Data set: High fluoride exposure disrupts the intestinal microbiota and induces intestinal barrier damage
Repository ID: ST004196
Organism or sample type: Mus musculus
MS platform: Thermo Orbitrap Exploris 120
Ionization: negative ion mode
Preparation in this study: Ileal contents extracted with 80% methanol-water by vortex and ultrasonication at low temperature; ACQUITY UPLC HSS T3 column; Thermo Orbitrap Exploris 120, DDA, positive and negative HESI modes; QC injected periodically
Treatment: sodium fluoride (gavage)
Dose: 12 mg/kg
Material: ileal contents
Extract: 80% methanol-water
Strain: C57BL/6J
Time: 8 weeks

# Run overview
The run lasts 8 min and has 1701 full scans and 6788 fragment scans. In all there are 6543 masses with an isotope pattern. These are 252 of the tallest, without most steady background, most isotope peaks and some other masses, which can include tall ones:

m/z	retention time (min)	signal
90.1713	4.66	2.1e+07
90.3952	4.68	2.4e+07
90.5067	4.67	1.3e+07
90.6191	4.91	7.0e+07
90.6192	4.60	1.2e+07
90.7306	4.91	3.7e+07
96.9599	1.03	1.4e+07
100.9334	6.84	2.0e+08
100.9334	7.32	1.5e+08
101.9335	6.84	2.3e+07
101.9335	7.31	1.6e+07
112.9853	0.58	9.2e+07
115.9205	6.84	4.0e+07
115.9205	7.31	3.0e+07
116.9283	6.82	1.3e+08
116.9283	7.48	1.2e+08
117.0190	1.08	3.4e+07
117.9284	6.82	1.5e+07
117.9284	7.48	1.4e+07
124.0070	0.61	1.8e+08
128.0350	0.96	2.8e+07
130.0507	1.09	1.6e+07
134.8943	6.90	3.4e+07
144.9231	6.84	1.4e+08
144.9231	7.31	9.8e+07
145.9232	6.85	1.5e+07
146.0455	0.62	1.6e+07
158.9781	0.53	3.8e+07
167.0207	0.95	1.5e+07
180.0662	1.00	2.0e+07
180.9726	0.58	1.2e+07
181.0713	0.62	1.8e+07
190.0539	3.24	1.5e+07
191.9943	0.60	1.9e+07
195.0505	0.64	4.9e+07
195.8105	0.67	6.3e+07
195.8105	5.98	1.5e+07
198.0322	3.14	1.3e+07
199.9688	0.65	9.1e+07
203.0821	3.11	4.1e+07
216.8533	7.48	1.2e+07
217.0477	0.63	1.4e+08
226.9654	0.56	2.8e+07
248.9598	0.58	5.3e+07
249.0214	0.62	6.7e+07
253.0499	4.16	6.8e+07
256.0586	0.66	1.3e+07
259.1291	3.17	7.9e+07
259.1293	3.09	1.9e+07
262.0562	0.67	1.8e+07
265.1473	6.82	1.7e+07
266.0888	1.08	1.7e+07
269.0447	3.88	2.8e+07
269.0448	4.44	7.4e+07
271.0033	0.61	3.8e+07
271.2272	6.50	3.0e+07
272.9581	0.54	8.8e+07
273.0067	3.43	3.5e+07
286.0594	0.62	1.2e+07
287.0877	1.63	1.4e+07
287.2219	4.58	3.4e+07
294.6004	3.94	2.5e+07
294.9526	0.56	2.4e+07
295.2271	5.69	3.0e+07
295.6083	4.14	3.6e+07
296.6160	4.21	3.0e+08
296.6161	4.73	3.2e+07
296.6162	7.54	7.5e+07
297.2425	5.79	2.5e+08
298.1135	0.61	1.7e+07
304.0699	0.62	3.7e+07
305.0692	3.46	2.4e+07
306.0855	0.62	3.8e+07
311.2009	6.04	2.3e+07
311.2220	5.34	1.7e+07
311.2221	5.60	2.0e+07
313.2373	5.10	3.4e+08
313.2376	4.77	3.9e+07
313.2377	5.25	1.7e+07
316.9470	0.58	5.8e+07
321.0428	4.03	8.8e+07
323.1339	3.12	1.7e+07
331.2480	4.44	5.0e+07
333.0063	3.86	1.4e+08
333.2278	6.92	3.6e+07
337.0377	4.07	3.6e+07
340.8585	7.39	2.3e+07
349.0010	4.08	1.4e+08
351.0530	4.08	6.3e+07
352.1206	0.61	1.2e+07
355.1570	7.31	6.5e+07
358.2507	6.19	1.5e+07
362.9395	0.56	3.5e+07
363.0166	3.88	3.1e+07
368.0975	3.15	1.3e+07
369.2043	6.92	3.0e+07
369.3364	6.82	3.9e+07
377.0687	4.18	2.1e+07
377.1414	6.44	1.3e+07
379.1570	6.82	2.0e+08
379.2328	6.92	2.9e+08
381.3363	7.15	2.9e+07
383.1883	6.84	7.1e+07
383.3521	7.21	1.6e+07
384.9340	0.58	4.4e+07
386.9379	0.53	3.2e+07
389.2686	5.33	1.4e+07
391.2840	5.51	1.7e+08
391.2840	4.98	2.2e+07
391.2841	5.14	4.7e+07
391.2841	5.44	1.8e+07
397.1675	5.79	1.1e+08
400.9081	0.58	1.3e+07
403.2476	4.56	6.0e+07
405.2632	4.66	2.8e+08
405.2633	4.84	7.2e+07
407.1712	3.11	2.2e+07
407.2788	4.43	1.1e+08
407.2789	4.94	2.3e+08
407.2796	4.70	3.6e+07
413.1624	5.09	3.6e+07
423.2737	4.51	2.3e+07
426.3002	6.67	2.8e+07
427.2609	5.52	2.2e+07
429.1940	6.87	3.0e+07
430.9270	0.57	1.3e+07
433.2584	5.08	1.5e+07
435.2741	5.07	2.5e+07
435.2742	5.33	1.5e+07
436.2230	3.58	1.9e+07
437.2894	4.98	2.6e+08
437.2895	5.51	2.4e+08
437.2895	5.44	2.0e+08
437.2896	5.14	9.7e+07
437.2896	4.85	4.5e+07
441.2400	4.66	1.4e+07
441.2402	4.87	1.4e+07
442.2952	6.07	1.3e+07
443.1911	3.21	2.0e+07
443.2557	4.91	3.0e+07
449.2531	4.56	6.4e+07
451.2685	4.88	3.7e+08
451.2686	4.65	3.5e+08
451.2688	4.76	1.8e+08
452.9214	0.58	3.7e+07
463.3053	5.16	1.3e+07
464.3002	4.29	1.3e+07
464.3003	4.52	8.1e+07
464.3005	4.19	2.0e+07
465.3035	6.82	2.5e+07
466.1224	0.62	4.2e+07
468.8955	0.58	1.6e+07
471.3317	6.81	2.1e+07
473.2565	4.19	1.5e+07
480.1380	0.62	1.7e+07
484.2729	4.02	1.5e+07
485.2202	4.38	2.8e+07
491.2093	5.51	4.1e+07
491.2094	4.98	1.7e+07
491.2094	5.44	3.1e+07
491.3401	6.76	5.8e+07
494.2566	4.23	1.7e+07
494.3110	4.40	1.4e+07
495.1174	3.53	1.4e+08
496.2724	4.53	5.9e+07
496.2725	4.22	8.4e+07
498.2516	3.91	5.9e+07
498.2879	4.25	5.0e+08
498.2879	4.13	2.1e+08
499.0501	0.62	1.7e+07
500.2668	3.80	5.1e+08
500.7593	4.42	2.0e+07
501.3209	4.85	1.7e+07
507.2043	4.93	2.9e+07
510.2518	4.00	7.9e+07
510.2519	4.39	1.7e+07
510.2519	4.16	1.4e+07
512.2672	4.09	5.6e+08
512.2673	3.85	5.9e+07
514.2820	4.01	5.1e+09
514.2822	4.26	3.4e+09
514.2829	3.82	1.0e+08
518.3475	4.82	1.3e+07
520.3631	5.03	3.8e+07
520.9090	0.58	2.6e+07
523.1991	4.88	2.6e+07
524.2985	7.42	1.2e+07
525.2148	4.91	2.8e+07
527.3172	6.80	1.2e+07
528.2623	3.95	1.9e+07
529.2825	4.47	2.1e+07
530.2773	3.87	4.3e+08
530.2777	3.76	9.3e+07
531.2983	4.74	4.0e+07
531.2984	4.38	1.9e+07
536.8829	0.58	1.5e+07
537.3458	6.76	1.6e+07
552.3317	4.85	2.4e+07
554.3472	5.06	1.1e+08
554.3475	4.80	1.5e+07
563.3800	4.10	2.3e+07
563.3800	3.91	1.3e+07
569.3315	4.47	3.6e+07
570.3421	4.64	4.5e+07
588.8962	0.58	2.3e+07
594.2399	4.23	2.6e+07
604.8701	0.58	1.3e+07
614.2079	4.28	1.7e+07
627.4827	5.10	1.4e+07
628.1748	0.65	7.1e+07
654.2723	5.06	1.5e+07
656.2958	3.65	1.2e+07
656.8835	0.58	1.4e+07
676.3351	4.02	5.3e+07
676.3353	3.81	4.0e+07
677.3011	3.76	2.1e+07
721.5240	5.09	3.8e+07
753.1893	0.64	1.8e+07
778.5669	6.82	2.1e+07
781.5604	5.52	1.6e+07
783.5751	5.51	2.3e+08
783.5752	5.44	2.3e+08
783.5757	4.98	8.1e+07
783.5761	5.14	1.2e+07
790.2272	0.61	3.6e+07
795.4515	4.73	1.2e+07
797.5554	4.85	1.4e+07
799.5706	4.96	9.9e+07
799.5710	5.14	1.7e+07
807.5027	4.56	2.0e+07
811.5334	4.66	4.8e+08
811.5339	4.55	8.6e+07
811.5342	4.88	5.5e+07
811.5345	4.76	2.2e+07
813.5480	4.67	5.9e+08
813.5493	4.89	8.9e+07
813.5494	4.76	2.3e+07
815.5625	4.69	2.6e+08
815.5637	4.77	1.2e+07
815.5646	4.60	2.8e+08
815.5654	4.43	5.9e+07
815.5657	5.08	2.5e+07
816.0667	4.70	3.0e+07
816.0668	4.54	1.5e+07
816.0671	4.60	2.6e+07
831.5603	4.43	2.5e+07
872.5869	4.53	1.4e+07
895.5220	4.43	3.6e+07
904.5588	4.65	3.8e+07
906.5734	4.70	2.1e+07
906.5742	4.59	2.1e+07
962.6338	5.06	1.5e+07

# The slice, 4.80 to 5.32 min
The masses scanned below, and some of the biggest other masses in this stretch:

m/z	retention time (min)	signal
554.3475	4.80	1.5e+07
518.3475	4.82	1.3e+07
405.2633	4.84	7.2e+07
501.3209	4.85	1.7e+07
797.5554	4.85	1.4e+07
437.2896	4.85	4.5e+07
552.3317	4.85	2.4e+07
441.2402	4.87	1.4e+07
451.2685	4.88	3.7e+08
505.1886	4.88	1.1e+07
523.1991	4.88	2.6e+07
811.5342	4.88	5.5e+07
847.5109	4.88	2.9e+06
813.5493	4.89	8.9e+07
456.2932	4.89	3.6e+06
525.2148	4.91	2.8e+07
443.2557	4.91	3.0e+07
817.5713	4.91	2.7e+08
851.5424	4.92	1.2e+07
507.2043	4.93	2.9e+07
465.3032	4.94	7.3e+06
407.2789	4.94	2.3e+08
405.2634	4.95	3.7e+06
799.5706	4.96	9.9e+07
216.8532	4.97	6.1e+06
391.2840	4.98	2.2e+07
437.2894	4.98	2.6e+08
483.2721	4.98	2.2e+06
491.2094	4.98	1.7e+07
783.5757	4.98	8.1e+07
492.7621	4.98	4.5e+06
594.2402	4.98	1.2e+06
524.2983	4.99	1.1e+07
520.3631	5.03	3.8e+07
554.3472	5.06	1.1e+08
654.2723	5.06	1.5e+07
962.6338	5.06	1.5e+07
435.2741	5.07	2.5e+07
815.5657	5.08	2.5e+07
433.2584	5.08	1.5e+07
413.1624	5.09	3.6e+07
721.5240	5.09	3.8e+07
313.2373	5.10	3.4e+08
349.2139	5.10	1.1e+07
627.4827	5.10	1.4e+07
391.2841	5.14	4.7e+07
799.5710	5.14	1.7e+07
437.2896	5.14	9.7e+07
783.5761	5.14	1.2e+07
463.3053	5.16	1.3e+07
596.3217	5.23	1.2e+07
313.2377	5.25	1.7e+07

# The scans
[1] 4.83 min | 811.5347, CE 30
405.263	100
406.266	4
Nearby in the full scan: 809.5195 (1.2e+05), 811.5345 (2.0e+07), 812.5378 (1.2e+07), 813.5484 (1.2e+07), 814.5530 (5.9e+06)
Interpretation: Ion formula probably C48H75O10-. (p = 0.89). Likely class: Steroids and steroid derivatives.
Peak assignments: 405.263 C24H37O5-

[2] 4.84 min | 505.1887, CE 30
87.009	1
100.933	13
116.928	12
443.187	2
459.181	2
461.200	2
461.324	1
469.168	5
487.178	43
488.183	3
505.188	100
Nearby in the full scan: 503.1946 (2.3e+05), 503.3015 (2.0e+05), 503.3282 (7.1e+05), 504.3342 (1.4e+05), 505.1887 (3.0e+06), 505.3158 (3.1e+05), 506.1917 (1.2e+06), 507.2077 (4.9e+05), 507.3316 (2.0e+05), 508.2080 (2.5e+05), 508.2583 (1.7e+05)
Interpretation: Mass differences fit H2O to 487.178, 2 H2O to 469.168. Tentative formulas, best first: C24H27F2N4O6- 0.10.

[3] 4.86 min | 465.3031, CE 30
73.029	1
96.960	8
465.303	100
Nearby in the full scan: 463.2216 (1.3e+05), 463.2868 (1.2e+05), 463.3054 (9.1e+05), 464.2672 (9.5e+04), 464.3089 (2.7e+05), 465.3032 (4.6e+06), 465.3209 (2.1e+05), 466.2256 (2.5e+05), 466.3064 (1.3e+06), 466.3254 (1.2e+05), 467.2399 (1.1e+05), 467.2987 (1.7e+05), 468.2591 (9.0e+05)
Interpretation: [M-H]- of C27H46O4S; probably cholesterol sulfate, CC(C)CCCC(C)C1CCC2C3CC=C4CC(OS(=O)(=O)O)CCC4(C)C3CCC12C or a near isomer. (p = 0.83).
Candidates for C27H46O4S [M-H]-, with the chance of each: cholesterol sulfate, CC(C)CCCC(C)C1CCC2C3CC=C4CC(OS(=O)(=O)O)CCC4(C)C3CCC12C (0.42); CC(CCC(C)(C)C)C1CCC2C3CC=C4CC(OS(=O)(=O)O)CCC4(C)C3CCC12C (0.04); CC(C)CCCC(C)C1CC2C3CC=C4CC(OS(=O)(=O)O)CCC4(C)C3CCC2(C)C1 (0.03); CC(C)CCCC(C)C1CCC2C3CC=C4CCCC(OS(=O)(=O)O)C4(C)C3CCC12C (0.03); something else (0.48)
Peak assignments: 465.303 C27H45O4S- (precursor); 96.960 HO4S-; 73.029 C3H5O2-

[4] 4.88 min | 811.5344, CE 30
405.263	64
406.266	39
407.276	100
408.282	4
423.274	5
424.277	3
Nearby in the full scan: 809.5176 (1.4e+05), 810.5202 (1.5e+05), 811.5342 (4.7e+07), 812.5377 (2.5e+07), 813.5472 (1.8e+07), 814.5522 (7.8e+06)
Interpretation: Ion formula probably C48H75O10-. (p = 0.89).
Peak assignments: 423.274 C24H39O6-; 406.266 C31H34-•; 405.263 C24H37O5-

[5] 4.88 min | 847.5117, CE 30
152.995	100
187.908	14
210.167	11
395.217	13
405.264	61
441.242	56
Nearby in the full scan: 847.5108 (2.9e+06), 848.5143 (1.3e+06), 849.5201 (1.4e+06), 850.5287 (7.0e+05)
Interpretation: Ion formula probably C48H76ClO10-. This ion alone may not settle the call. (p = 0.89).
Peak assignments: 441.242 C30H33O3-; 405.264 C24H37O5-; 152.995 C4H6ClO4-

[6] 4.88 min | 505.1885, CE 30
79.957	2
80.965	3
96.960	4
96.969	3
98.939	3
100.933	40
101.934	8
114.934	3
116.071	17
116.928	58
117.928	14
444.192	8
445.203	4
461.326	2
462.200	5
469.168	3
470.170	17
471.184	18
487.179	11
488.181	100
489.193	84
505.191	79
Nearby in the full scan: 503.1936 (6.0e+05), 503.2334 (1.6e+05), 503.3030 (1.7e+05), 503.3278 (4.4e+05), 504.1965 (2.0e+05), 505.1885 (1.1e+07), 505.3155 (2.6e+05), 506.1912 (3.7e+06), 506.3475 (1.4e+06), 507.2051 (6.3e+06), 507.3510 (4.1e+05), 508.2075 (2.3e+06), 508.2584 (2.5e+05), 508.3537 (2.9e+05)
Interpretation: Mass differences fit H2O to 487.179.

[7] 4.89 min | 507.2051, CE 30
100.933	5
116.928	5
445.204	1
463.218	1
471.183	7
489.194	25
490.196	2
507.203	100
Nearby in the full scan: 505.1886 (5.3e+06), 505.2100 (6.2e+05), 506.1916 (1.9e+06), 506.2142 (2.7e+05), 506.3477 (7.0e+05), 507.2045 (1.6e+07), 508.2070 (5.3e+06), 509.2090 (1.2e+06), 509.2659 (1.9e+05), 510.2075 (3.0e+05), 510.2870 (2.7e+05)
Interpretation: Mass differences fit H2O to 489.194, 2 H2O to 471.183. Tentative formulas, best first: C26H35O8S- 0.43.

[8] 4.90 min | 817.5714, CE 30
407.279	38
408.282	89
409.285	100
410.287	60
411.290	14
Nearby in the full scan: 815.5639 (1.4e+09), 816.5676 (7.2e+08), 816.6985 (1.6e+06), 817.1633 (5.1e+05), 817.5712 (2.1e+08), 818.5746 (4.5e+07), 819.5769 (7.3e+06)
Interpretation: Composition C48H79O10-; not identified further. The selected precursor is its M+2 isotope peak. (p = 0.95)

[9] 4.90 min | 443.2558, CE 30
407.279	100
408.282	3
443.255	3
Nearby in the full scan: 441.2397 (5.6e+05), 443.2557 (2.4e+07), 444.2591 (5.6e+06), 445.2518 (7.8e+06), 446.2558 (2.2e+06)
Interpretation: [M+Cl]- of C24H40O5; a weak lead is cholic acid, CC(CCC(=O)O)C1CCC2C3C(O)CC4CC(O)CCC4(C)C3CC(O)C12C or something close to it. (p = 0.52).
Candidates for C24H40O5 [M+Cl]-, with the chance of each: cholic acid, CC(CCC(=O)O)C1CCC2C3C(O)CC4CC(O)CCC4(C)C3CC(O)C12C (0.48); Muricholic acid, CC(CCC(=O)O)C1CCC2C3C(O)C(O)C4CC(O)CCC4(C)C3CCC12C (0.09); 1,3,12-Trihydroxycholan-24-oic acid, CC(CCC(=O)O)C1CCC2C3CCC4CC(O)CC(O)C4(C)C3CC(O)C12C (0.07); something else (0.36)
Peak assignments: 443.255 C24H40ClO5- (precursor); 407.279 C24H39O5- loss of HCl

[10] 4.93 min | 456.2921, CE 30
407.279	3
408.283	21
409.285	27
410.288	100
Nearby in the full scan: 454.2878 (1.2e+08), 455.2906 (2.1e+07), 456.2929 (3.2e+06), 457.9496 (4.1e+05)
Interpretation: Mass differences fit CH2O2 to 410.288. Tentative formulas, best first: C28H42NO2S- 0.20.

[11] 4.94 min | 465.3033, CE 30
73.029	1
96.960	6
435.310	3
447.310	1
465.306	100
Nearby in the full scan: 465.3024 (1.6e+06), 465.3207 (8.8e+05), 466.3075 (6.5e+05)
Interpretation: C27H45O4S-; most likely C27H46O4S as [M-H]-. No structure assigned. (p = 0.84). Likely class: Steroids and steroid derivatives. This scan alone may not settle the call.
Candidates for C27H46O4S [M-H]-, with the chance of each: cholesterol sulfate, CC(C)CCCC(C)C1CCC2C3CC=C4CC(OS(=O)(=O)O)CCC4(C)C3CCC12C (0.31); CC(C)CCCC(C)C1CCC2C3CC=C4C(OS(=O)(=O)O)CCCC4(C)C3CCC12C (0.10); CC(CCC(C)(C)C)C1CCC2C3CC=C4CC(OS(=O)(=O)O)CCC4(C)C3CCC12C (0.07); CC(C)CCCC(C)C1CC2C3CC=C4CC(OS(=O)(=O)O)CCC4(C)C3CCC2(C)C1 (0.04); CC(C)CCCC(C)C1CCC2C3CC=C4CCCC(OS(=O)(=O)O)C4(C)C3CCC12C (0.03); something else (0.45)
Peak assignments: 465.306 C27H45O4S- (precursor); 96.960 HO4S-; 73.029 C3H5O2-

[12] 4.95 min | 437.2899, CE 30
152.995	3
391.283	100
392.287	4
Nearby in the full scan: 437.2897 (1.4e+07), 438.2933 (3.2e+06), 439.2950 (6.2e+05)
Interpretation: Composition C25H41O6-; not identified further.

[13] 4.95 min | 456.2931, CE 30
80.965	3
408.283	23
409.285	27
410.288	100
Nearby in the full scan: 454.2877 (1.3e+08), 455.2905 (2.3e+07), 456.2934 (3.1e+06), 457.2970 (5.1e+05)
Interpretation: Mass differences fit CH2O2 to 410.288. Tentative formulas, best first: C28H42NO2S- 0.10.

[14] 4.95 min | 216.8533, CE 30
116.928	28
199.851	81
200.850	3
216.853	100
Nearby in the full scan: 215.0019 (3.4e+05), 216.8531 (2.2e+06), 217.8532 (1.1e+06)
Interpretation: Likely inorganic or metal-containing ion. (p = 0.80)

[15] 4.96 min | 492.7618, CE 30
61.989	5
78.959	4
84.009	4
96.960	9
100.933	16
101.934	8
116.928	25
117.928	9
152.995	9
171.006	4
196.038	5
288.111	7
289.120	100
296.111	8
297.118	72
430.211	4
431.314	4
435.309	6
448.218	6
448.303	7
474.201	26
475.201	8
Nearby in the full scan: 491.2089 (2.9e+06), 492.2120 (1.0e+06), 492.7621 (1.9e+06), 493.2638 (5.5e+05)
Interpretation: Likely multiply charged ion. This ion alone may not settle the call. (p = 0.90)

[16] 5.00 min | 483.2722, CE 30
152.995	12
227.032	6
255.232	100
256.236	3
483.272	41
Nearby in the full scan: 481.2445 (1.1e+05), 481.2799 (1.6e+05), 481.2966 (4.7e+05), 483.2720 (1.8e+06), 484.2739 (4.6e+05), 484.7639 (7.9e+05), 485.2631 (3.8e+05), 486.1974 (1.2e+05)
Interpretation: Level 3: LPG 16:0 | C22H45O9P | [M-H]-.
Peak assignments: 483.272 C22H44O9P- (precursor); 255.232 C16H31O2-; 227.032 C6H12O7P-; 152.995 C3H6O5P-

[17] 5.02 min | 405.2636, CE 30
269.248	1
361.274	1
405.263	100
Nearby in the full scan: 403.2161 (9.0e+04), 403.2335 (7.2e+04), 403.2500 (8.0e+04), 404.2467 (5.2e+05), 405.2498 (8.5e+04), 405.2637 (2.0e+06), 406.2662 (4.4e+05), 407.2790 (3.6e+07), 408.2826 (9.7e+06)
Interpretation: Composition C24H37O5-; not identified further. (p = 1.00).
Peak assignments: 405.263 C24H37O5- (precursor); 361.274 C23H37O3- loss of CO2; 269.248 C17H33O2-

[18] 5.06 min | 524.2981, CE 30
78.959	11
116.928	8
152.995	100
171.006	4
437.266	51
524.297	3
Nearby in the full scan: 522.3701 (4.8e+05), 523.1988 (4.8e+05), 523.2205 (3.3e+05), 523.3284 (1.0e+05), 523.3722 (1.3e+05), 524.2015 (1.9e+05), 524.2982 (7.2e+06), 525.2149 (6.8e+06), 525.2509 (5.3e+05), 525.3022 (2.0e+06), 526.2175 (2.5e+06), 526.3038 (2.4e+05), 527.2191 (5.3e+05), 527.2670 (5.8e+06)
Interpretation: C24H48NO9P, seen as [M-H]-: LPS 18:0.
Peak assignments: 524.297 C24H47NO9P- (precursor); 437.266 C21H42O7P- loss of C3H5NO2; 171.006 C3H8O6P-; 152.995 C3H6O5P-; 78.959 O3P-

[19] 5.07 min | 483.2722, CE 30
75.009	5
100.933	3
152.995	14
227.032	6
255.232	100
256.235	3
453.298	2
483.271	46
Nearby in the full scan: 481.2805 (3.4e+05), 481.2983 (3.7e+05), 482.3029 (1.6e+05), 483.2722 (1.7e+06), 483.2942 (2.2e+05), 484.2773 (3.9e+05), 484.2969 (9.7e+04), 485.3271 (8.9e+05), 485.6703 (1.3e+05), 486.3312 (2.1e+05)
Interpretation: LPG 16:0, C22H45O9P, [M-H]-; lysophosphatidylglycerol by its class-specific fragments.
Peak assignments: 483.271 C22H44O9P- (precursor); 255.232 C16H31O2-; 227.032 C6H12O7P-; 152.995 C3H6O5P-; 75.009 C2H3O3-

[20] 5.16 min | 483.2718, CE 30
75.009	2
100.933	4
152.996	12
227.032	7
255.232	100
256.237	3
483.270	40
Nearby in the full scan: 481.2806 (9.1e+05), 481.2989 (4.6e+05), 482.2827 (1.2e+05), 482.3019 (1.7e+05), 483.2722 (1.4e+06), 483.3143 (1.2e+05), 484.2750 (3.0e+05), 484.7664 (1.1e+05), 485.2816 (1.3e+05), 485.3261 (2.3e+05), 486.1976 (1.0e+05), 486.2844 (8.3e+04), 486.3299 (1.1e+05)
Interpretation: Level 3: LPG 16:0 | C22H45O9P | [M-H]-.
Peak assignments: 483.270 C22H44O9P- (precursor); 255.232 C16H31O2-; 227.032 C6H12O7P-; 152.996 C3H6O5P-

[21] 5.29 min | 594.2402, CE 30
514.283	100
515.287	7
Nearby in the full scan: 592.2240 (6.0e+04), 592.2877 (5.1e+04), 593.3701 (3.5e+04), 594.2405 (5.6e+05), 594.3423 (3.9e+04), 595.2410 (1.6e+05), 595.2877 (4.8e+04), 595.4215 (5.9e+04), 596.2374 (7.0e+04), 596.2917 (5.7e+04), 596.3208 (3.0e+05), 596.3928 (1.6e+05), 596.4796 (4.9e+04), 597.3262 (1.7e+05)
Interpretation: C26H44NO10S2-; most likely C26H45NO10S2 as [M-H]-. No structure assigned. (p = 0.89). Likely class: Steroids and steroid derivatives.
Candidates for C26H45NO10S2 [M-H]-, with the chance of each: CC(CCC(=O)NCCS(=O)(=O)O)C1CCC2C3C(OS(=O)(=O)O)CC4CC(O)CCC4(C)C3CC(O)C12C (0.12); CC(CCC(=O)NCCS(=O)(=O)O)C1CCC2C3C(OS(=O)(=O)O)C(O)C4CC(O)CCC4(C)C3CCC12C (0.10); 3-Sulfocholyltaurine, CC(CCC(=O)NCCS(=O)(=O)O)C1CCC2C3C(O)CC4CC(OS(=O)(=O)O)CCC4(C)C3CC(O)C12C (0.10); something else (0.68)
Peak assignments: 514.283 C26H44NO7S- loss of SO3

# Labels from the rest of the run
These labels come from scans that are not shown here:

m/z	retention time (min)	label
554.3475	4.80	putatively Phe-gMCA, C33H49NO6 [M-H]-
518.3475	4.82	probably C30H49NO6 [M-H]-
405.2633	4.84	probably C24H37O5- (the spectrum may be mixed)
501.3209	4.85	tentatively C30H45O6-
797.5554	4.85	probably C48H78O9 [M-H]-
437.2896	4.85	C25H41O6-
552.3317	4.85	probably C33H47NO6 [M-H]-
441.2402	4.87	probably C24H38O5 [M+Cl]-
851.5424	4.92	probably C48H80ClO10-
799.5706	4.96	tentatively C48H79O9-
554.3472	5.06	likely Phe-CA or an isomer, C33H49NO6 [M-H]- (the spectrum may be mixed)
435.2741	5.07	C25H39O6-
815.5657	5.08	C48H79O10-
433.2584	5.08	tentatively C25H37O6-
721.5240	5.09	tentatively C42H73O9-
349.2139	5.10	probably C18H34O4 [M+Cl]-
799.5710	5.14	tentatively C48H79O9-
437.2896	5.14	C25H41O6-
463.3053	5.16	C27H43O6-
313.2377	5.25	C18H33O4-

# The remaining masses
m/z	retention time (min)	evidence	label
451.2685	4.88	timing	probably [M+HCOO]- of the molecule that gives 441.2402 (C24H38O5)
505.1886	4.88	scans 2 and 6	unassigned
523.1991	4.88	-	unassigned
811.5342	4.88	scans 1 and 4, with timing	probably [2M-H]- of the molecule that gives 441.2402 (C24H38O5)
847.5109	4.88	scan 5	tentatively C48H76ClO10-
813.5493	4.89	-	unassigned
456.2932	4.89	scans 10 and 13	unassigned
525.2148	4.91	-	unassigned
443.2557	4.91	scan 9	tentatively cholic acid or an isomer, C24H40O5 [M+Cl]-
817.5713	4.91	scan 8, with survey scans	probably an isotope peak of 815.5640
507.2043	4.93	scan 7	unassigned
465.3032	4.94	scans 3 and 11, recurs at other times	likely cholesterol sulfate or an isomer, C27H46O4S [M-H]- (perhaps background, or a peak's tail)
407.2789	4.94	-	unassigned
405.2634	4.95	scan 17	C24H37O5-
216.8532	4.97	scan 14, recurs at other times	probably an inorganic or metal-containing ion (perhaps background, or a peak's tail)
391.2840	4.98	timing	probably [M-H]- of the molecule that gives 437.2894 (C24H40O4)
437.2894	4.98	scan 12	probably C25H41O6-, which with 391.2840 and 783.5757 fits [M+HCOO]- of C24H40O4
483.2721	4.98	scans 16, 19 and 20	LPG 16:0, C22H45O9P [M-H]-
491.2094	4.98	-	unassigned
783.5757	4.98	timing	probably [2M-H]- of the molecule that gives 437.2894 (C24H40O4)
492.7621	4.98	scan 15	probably a multiply charged ion
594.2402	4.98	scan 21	probably C26H45NO10S2 [M-H]-
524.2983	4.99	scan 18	putatively LPS 18:0, C24H48NO9P [M-H]-
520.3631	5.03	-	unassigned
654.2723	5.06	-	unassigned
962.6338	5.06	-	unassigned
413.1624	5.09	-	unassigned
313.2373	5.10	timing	probably [M-H]- of the molecule that gives 349.2139 (C18H34O4)
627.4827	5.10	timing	probably [2M-H]- of the molecule that gives 349.2139 (C18H34O4)
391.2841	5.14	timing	probably [M-H]- of the molecule that gives 437.2896 (C24H40O4)
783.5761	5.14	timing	probably [2M-H]- of the molecule that gives 437.2896 (C24H40O4)
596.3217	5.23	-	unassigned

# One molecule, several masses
- At 4.87 min, 3 masses probably come from one molecule, C24H38O5: 441.2402 [M+Cl]-, 451.2685 [M+HCOO]- and 811.5342 [2M-H]-.
- At 4.98 min, 3 masses probably come from one molecule, C24H40O4: 437.2894 [M+HCOO]-, 391.2840 [M-H]- and 783.5757 [2M-H]-.
- At 5.10 min, 3 masses probably come from one molecule, C18H34O4: 349.2139 [M+Cl]-, 313.2373 [M-H]- and 627.4827 [2M-H]-.
- At 5.14 min, 3 masses probably come from one molecule, C24H40O4: 437.2896 [M+HCOO]-, 391.2841 [M-H]- and 783.5761 [2M-H]-.